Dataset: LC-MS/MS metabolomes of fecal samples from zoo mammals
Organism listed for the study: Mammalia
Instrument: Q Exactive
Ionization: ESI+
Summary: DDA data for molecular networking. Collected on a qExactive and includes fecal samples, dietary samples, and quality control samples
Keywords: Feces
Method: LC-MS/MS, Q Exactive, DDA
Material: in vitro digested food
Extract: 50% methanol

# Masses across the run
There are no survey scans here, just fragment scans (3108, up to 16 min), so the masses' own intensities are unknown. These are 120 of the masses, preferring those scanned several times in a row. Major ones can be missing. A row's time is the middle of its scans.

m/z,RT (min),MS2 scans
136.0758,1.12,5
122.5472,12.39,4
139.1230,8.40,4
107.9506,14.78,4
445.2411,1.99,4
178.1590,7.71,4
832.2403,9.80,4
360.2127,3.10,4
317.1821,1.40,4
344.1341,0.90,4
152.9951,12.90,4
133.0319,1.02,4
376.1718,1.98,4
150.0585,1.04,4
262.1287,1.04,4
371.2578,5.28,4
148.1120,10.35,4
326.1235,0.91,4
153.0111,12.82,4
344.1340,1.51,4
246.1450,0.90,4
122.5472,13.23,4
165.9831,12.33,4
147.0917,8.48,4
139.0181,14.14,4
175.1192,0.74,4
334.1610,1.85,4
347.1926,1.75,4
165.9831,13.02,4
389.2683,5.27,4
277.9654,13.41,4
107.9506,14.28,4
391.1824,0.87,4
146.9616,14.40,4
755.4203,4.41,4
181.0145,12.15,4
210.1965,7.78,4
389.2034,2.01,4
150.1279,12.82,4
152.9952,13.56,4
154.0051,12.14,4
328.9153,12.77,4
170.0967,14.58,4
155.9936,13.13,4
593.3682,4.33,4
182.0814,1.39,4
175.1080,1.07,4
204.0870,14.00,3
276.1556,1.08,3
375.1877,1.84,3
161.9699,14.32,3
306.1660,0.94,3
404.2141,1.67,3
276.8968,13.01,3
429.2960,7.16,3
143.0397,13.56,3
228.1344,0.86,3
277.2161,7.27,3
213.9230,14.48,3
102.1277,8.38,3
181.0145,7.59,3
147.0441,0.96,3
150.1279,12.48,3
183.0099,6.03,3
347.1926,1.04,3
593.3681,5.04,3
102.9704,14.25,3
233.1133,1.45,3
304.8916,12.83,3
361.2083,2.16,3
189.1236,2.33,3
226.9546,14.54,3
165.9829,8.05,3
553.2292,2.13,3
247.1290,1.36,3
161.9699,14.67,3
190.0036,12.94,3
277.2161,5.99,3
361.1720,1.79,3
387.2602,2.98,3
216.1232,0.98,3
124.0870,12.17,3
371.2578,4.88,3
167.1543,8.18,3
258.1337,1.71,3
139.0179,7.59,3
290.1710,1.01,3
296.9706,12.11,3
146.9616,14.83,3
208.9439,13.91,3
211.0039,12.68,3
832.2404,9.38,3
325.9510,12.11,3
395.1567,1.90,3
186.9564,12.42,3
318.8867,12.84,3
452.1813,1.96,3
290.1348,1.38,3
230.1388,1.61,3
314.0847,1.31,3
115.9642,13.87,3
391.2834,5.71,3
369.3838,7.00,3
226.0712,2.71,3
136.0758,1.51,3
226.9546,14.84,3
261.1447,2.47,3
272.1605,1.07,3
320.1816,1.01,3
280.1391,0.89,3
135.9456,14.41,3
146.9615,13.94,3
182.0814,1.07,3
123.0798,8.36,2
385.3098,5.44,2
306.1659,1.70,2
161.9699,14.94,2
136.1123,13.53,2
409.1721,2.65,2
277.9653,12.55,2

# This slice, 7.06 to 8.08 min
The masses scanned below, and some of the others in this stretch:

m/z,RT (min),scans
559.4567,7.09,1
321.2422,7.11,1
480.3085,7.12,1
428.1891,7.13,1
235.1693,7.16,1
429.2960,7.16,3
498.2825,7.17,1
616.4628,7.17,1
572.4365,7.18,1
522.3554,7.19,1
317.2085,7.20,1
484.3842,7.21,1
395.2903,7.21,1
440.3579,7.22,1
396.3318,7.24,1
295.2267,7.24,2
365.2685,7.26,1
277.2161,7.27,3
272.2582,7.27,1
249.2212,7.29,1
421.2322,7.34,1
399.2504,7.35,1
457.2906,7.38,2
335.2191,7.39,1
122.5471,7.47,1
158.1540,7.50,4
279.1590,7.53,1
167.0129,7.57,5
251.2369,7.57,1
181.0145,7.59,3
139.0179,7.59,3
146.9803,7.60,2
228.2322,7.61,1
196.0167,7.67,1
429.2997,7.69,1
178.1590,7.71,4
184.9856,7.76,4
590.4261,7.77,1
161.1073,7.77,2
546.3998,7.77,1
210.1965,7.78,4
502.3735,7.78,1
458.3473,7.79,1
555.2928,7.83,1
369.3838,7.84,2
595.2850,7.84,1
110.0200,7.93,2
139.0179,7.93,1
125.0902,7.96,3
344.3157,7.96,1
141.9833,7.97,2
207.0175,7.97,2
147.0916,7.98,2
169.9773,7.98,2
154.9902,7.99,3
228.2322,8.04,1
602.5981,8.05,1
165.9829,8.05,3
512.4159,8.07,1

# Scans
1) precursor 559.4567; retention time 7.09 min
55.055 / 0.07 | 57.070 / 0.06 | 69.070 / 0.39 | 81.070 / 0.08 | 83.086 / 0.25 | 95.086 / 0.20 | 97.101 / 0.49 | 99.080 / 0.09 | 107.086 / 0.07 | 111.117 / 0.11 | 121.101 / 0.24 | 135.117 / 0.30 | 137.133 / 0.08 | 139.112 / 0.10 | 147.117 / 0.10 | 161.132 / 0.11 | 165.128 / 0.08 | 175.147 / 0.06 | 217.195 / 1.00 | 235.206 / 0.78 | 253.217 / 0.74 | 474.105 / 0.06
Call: Best ion formula, uncertain: C32H63O7+. (p = 0.53).
Structure candidates for C32H62O7 [M+H]+, most likely first: O=C(O)CCCCCCCCC(O)CCCCCCOC(=O)CCCCCCCCC(O)CCCCCCO: 7% | O=C(O)CCCCCCCCC(CCCCCCO)OC(=O)CCCCCCCCC(O)CCCCCCO: 6% | other: 87%
Peaks: 55.055 C4H7+ | 57.070 C4H9+ | 69.070 C5H9+ | 81.070 C6H9+ | 83.086 C6H11+ | 95.086 C7H11+ | 97.101 C7H13+ | 99.080 C6H11O+ | 107.086 C8H11+ | 111.117 C8H15+ | 121.101 C9H13+ | 135.117 C10H15+ | 137.133 C10H17+ | 139.112 C9H15O+ | 147.117 C11H15+ | 161.132 C12H17+ | 165.128 C11H17O+ | 175.147 C13H19+ | 217.195 C16H25+ | 235.206 C16H27O+ | 253.217 C16H29O2+

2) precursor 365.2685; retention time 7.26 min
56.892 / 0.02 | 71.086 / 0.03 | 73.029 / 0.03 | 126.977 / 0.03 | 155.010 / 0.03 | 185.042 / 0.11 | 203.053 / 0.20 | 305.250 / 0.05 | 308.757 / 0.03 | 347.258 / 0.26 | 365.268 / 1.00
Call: Best ion formula, uncertain: C22H37O4+.

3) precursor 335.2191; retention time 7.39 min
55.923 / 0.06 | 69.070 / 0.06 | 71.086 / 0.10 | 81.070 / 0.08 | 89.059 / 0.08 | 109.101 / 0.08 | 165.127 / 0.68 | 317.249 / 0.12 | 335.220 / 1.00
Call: Best ion formula, uncertain: C18H32NaO4+. (p = 0.62).
Peaks: 69.070 C5H9+ | 71.086 C5H11+ | 81.070 C6H9+ | 109.101 C8H13+ | 165.127 C11H17O+ | 335.220 C18H32NaO4+ precursor

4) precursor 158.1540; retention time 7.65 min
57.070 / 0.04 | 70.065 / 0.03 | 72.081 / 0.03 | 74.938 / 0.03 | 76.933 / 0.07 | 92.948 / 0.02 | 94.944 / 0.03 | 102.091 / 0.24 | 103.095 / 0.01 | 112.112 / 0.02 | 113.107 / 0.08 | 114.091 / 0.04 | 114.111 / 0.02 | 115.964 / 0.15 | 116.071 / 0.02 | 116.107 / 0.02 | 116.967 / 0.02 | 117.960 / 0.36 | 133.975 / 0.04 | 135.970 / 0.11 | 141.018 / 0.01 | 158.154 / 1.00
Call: Best ion formula, uncertain: C9H20NO+. This spectrum alone may not be enough to confirm it.

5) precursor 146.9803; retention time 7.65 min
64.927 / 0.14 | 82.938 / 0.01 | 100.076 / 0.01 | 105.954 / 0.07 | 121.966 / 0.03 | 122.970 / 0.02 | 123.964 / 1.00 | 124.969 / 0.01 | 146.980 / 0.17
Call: Probably not a sample metabolite as such: magnesium adduct ion, MgC2H4N2O2Cl+. (p = 0.69)

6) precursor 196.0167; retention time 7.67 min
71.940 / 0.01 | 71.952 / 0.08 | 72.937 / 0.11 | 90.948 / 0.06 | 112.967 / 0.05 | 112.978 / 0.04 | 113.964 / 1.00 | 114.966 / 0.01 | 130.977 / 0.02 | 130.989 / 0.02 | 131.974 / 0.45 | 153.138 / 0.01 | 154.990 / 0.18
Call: Likely inorganic or metal-containing ion. (p = 0.80)

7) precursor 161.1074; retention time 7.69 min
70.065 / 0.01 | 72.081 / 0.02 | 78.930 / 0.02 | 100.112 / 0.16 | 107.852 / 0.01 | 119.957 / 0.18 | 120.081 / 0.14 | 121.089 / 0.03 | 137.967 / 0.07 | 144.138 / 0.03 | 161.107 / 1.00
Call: Best ion formula, uncertain: C10H13N2+.

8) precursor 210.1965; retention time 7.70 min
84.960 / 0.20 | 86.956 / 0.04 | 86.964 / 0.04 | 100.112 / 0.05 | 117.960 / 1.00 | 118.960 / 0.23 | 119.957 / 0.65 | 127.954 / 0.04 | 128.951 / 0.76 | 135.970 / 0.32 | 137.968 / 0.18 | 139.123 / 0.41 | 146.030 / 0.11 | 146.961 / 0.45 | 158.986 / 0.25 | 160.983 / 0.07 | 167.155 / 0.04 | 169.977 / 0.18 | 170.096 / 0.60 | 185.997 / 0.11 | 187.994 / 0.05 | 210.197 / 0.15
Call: Best ion formula, uncertain: C12H24N3+. This spectrum alone may not be enough to confirm it. Much of the strong signal is not assigned to this ion.

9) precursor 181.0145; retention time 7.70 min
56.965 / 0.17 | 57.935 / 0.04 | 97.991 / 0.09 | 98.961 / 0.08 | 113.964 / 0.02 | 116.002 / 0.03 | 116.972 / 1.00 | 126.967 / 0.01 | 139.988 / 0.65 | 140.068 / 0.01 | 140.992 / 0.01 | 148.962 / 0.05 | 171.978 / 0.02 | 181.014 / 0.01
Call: Likely inorganic or metal-containing ion. (p = 0.80)

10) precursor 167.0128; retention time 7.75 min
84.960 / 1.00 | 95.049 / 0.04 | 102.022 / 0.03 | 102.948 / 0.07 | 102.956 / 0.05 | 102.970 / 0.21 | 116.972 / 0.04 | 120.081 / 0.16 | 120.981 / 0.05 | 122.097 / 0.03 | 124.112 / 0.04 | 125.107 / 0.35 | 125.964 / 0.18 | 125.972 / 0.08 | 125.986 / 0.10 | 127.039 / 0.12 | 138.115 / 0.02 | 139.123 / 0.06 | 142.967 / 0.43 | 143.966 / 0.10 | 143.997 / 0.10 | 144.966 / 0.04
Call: Likely inorganic or metal-containing ion. This scan alone may not settle the call. (p = 0.78)

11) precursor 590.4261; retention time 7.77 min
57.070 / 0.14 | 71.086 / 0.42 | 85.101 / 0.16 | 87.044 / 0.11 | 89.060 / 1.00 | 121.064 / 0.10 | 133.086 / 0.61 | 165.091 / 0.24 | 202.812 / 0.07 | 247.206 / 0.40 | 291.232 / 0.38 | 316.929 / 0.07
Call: Tentatively CCCCCCCCCc1ccc(OCCOCCOCCOCCOCCOCCOCCOCCO)cc1 or a related isomer (C31H56O9, [M+NH4]+). (p = 0.53). Likely class: Phenol ethers.
Structure candidates for C31H56O9 [M+NH4]+, most likely first: CCCCCCCCCc1ccc(OCCOCCOCCOCCOCCOCCOCCOCCO)cc1: 42% | CCCCCCC(C)(C)c1ccc(OCCOCCOCCOCCOCCOCCOCCOCCO)cc1: 7% | CCC(C)CCC(CC)c1ccc(OCCOCCOCCOCCOCCOCCOCCOCCO)cc1: 3% | other: 48%
Peaks: 57.070 C4H9+ | 71.086 C5H11+ | 85.101 C6H13+ | 87.044 C4H7O2+ | 121.064 C8H9O+ | 165.091 C10H13O2+ | 247.206 C17H27O+ | 291.232 C19H31O2+

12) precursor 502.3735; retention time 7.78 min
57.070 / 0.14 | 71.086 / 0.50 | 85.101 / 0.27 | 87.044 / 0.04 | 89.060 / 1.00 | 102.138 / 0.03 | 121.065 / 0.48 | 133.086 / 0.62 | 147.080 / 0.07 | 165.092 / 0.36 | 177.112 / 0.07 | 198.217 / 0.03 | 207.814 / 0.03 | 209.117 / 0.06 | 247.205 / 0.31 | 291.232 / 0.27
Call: Tentatively CCCCCCCCCc1ccc(OCCOCCOCCOCCOCCOCCO)cc1 or a related isomer (C27H48O7, [M+NH4]+). (p = 0.52). Likely class: Phenol ethers.
Structure candidates for C27H48O7 [M+NH4]+, most likely first: CCCCCCCCCc1ccc(OCCOCCOCCOCCOCCOCCO)cc1: 41% | CCCCCCC(C)(C)c1ccc(OCCOCCOCCOCCOCCOCCO)cc1: 15% | CCCCCCCCCc1ccccc1OCCOCCOCCOCCOCCOCCO: 5% | other: 39%
Peaks: 57.070 C4H9+ | 71.086 C5H11+ | 85.101 C6H13+ | 87.044 C4H7O2+ | 121.065 C8H9O+ | 147.080 C10H11O+ | 165.092 C10H13O2+ | 209.117 C12H17O3+ | 247.205 C17H27O+

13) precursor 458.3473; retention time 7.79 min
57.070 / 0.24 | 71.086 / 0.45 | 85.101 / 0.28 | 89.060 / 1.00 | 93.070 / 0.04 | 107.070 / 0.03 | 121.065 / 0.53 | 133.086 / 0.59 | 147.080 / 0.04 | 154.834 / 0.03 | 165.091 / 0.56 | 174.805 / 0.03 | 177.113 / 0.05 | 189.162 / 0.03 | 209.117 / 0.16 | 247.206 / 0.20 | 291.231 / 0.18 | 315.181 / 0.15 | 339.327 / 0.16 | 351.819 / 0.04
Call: Tentatively CCCCCCCCCc1ccc(OCCOCCOCCOCCOCCO)cc1 or a related isomer (C25H44O6, [M+NH4]+). (p = 0.51). Likely class: Benzene and substituted derivatives.
Structure candidates for C25H44O6 [M+NH4]+, most likely first: CCCCCCCCCc1ccc(OCCOCCOCCOCCOCCO)cc1: 17% | CCCCCCC(C)(C)c1ccc(OCCOCCOCCOCCOCCO)cc1: 13% | other: 70%
Peaks: 57.070 C4H9+ | 71.086 C5H11+ | 85.101 C6H13+ | 93.070 C7H9+ | 121.065 C8H9O+ | 165.091 C10H13O2+ | 209.117 C12H17O3+ | 247.206 C17H27O+ | 315.181 C16H27O6+ | 339.327 C22H43O2+

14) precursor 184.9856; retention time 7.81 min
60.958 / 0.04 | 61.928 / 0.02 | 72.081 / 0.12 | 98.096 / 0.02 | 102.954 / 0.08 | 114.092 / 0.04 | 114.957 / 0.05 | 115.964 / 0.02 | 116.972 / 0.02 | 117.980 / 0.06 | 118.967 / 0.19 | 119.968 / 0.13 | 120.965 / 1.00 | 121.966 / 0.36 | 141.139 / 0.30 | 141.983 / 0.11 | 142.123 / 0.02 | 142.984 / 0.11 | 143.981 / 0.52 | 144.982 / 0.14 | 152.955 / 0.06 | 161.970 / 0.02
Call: Likely inorganic or metal-containing ion. (p = 0.80)

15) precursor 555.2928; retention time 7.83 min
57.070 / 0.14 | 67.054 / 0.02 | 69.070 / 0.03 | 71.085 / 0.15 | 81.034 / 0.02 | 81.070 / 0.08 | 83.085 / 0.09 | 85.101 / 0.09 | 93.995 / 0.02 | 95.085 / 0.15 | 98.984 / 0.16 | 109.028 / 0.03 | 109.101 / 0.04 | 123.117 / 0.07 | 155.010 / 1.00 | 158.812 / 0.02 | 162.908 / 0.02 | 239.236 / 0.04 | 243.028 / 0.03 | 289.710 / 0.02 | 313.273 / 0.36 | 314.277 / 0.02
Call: Probably LPI 16:0, C25H49O12P, as [M+H-H2O]+. (p = 0.82).
Peaks: 57.070 C4H9+ | 71.085 C5H11+ | 81.070 C6H9+ | 83.085 C6H11+ | 85.101 C6H13+ | 95.085 C7H11+ | 98.984 H4O4P+ | 109.101 C8H13+ | 123.117 C9H15+ | 155.010 C3H8O5P+ | 313.273 C19H37O3+

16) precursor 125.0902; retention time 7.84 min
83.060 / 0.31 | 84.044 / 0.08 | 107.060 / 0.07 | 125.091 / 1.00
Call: Likely formula C6H9N3 ([M+H]+, ion C6H10N3+). What was isolated is the M+1 isotope of that ion. (p = 0.87)

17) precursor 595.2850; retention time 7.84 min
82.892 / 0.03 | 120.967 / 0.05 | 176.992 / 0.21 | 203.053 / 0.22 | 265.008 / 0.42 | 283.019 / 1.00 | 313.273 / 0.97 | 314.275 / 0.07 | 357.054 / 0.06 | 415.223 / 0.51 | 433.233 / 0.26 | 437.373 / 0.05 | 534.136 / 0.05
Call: Probably LPI 16:0, C25H49O12P, as [M+Na]+. (p = 0.84).
Peaks: 176.992 C3H7NaO5P+ | 203.053 C6H12NaO6+ | 265.008 C6H11NaO8P+ | 283.019 C6H13NaO9P+ | 313.273 C19H37O3+ | 415.223 C19H37NaO6P+ | 433.233 C19H39NaO7P+

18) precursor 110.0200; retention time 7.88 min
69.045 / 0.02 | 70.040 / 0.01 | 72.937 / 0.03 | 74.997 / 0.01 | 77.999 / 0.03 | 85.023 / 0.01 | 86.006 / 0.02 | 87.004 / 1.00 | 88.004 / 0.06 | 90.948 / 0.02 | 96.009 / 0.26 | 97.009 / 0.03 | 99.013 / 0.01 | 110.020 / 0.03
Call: Likely inorganic or metal-containing ion. (p = 0.92)

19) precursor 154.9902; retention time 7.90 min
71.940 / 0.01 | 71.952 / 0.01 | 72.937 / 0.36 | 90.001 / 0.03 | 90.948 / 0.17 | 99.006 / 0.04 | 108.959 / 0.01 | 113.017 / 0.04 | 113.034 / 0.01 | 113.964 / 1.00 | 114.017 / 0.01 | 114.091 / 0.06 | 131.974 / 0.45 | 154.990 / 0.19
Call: Likely inorganic or metal-containing ion. (p = 0.80)

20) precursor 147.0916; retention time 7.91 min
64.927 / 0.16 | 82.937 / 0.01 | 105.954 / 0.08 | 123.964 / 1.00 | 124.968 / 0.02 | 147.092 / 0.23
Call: Likely inorganic or metal-containing ion. (p = 0.80)

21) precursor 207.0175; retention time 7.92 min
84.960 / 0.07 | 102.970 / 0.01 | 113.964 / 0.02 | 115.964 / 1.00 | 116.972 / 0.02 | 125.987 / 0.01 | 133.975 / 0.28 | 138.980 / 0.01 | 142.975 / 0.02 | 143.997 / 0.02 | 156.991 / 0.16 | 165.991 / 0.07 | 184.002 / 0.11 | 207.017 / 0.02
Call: Likely inorganic or metal-containing ion. (p = 0.80)

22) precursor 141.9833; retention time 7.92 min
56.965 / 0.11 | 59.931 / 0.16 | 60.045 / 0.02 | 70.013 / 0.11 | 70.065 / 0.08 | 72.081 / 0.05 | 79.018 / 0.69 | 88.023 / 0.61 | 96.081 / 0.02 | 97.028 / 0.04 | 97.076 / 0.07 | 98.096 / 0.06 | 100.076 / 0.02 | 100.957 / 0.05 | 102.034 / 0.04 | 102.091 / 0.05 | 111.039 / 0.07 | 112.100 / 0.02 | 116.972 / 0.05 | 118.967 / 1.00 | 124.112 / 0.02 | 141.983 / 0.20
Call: Likely inorganic or metal-containing ion. This scan alone may not settle the call. (p = 0.78)

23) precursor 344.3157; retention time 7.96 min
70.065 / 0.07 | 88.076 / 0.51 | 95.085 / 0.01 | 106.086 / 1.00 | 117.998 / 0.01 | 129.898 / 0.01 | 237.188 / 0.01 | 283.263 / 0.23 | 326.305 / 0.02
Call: [M+H]+ of C20H41NO3; probably N,N-bis(2-hydroxyethyl)hexadecanamide, CCCCCCCCCCCCCCCC(=O)N(CCO)CCO or a near isomer. (p = 0.78). Likely class: Fatty Acyls.
Peaks: 70.065 C4H8N+ | 88.076 C4H10NO+ | 106.086 C4H12NO2+ | 283.263 C18H35O2+

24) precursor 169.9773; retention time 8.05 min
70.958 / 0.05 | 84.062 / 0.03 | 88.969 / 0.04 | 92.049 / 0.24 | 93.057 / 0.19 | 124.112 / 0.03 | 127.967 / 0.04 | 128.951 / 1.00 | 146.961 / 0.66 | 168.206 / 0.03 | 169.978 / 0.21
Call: Likely inorganic or metal-containing ion. (p = 0.80)

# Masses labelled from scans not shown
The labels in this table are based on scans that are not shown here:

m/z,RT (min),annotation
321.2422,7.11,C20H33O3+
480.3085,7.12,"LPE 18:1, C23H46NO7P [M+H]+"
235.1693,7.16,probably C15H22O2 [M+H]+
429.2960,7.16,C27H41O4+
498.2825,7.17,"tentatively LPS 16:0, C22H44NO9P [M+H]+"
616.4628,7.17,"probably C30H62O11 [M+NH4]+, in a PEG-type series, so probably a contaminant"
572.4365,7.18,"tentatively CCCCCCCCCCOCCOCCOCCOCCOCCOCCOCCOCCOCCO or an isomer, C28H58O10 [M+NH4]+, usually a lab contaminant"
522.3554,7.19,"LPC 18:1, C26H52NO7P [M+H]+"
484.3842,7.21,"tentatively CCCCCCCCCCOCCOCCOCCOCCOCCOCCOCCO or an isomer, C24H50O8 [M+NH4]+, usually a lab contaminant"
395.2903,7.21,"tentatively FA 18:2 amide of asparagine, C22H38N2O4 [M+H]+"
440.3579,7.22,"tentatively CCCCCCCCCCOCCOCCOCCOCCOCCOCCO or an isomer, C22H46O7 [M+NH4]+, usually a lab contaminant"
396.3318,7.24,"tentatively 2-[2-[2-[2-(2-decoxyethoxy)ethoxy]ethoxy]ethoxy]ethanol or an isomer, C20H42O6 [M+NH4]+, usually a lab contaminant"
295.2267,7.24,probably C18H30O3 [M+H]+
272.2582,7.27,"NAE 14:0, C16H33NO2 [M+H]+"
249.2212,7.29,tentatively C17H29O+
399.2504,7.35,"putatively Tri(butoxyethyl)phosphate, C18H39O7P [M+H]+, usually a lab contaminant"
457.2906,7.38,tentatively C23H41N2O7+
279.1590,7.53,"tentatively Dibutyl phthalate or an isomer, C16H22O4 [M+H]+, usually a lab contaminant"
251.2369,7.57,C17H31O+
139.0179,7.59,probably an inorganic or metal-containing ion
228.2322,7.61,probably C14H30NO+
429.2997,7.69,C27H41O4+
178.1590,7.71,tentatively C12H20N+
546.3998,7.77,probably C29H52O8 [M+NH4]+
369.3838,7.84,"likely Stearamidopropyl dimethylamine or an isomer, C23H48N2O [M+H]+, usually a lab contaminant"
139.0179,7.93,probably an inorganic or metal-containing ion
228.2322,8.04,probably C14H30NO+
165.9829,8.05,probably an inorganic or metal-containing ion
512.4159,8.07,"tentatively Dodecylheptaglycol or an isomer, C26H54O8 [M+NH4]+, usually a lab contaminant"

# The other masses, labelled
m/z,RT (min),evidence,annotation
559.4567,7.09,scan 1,tentatively C32H63O7+
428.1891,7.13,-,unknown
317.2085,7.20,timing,probably [M+Na]+ of the molecule that gives 295.2267 (C18H30O3)
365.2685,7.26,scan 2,tentatively C22H37O4+
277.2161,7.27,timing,probably [M+H-H2O]+ of the molecule that gives 295.2267 (C18H30O3)
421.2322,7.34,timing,"probably [M+Na]+ of the molecule that gives 399.2504 (putatively Tri(butoxyethyl)phosphate), usually a lab contaminant"
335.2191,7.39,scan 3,tentatively C18H32NaO4+
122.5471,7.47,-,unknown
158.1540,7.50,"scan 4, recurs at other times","tentatively C9H20NO+ (perhaps background, or a peak's tail)"
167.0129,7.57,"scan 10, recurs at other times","probably an inorganic or metal-containing ion (perhaps background, or a peak's tail)"
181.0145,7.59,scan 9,probably an inorganic or metal-containing ion
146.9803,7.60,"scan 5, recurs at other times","probably a magnesium adduct ion (perhaps background, or a peak's tail)"
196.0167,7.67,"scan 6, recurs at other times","probably an inorganic or metal-containing ion (perhaps background, or a peak's tail)"
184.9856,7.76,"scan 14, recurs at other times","probably an inorganic or metal-containing ion (perhaps background, or a peak's tail)"
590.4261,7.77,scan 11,"tentatively CCCCCCCCCc1ccc(OCCOCCOCCOCCOCCOCCOCCOCCO)cc1 or an isomer, C31H56O9 [M+NH4]+, usually a lab contaminant"
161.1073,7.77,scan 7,tentatively C10H13N2+
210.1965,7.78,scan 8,tentatively C12H24N3+ (the spectrum may be mixed)
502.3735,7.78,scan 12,"tentatively CCCCCCCCCc1ccc(OCCOCCOCCOCCOCCOCCO)cc1 or an isomer, C27H48O7 [M+NH4]+, usually a lab contaminant"
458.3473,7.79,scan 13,"tentatively CCCCCCCCCc1ccc(OCCOCCOCCOCCOCCO)cc1 or an isomer, C25H44O6 [M+NH4]+, usually a lab contaminant"
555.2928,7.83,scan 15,"likely LPI 16:0, C25H49O12P [M+H-H2O]+"
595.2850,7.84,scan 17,"likely LPI 16:0, C25H49O12P [M+Na]+"
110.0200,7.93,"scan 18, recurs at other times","probably an inorganic or metal-containing ion (perhaps background, or a peak's tail)"
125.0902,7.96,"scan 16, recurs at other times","perhaps an isotope peak of C6H10N3+ (perhaps background, or a peak's tail)"
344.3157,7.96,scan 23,"likely N,N-bis(2-hydroxyethyl)hexadecanamide or an isomer, C20H41NO3 [M+H]+, usually a lab contaminant"
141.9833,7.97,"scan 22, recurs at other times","probably an inorganic or metal-containing ion (perhaps background, or a peak's tail)"
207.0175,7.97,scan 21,probably an inorganic or metal-containing ion
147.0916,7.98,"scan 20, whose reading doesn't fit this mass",unknown
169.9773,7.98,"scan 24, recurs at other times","probably an inorganic or metal-containing ion (perhaps background, or a peak's tail)"
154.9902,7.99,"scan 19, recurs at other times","probably an inorganic or metal-containing ion (perhaps background, or a peak's tail)"
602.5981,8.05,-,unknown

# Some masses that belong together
- At 7.24 min, 3 masses probably come from one molecule, C18H30O3: 295.2267 [M+H]+, 317.2085 [M+Na]+ and 277.2161 [M+H-H2O]+.
- At 7.35 min, 2 masses probably come from one molecule, putatively Tri(butoxyethyl)phosphate (C18H39O7P), usually a lab contaminant: 399.2504 [M+H]+ and 421.2322 [M+Na]+.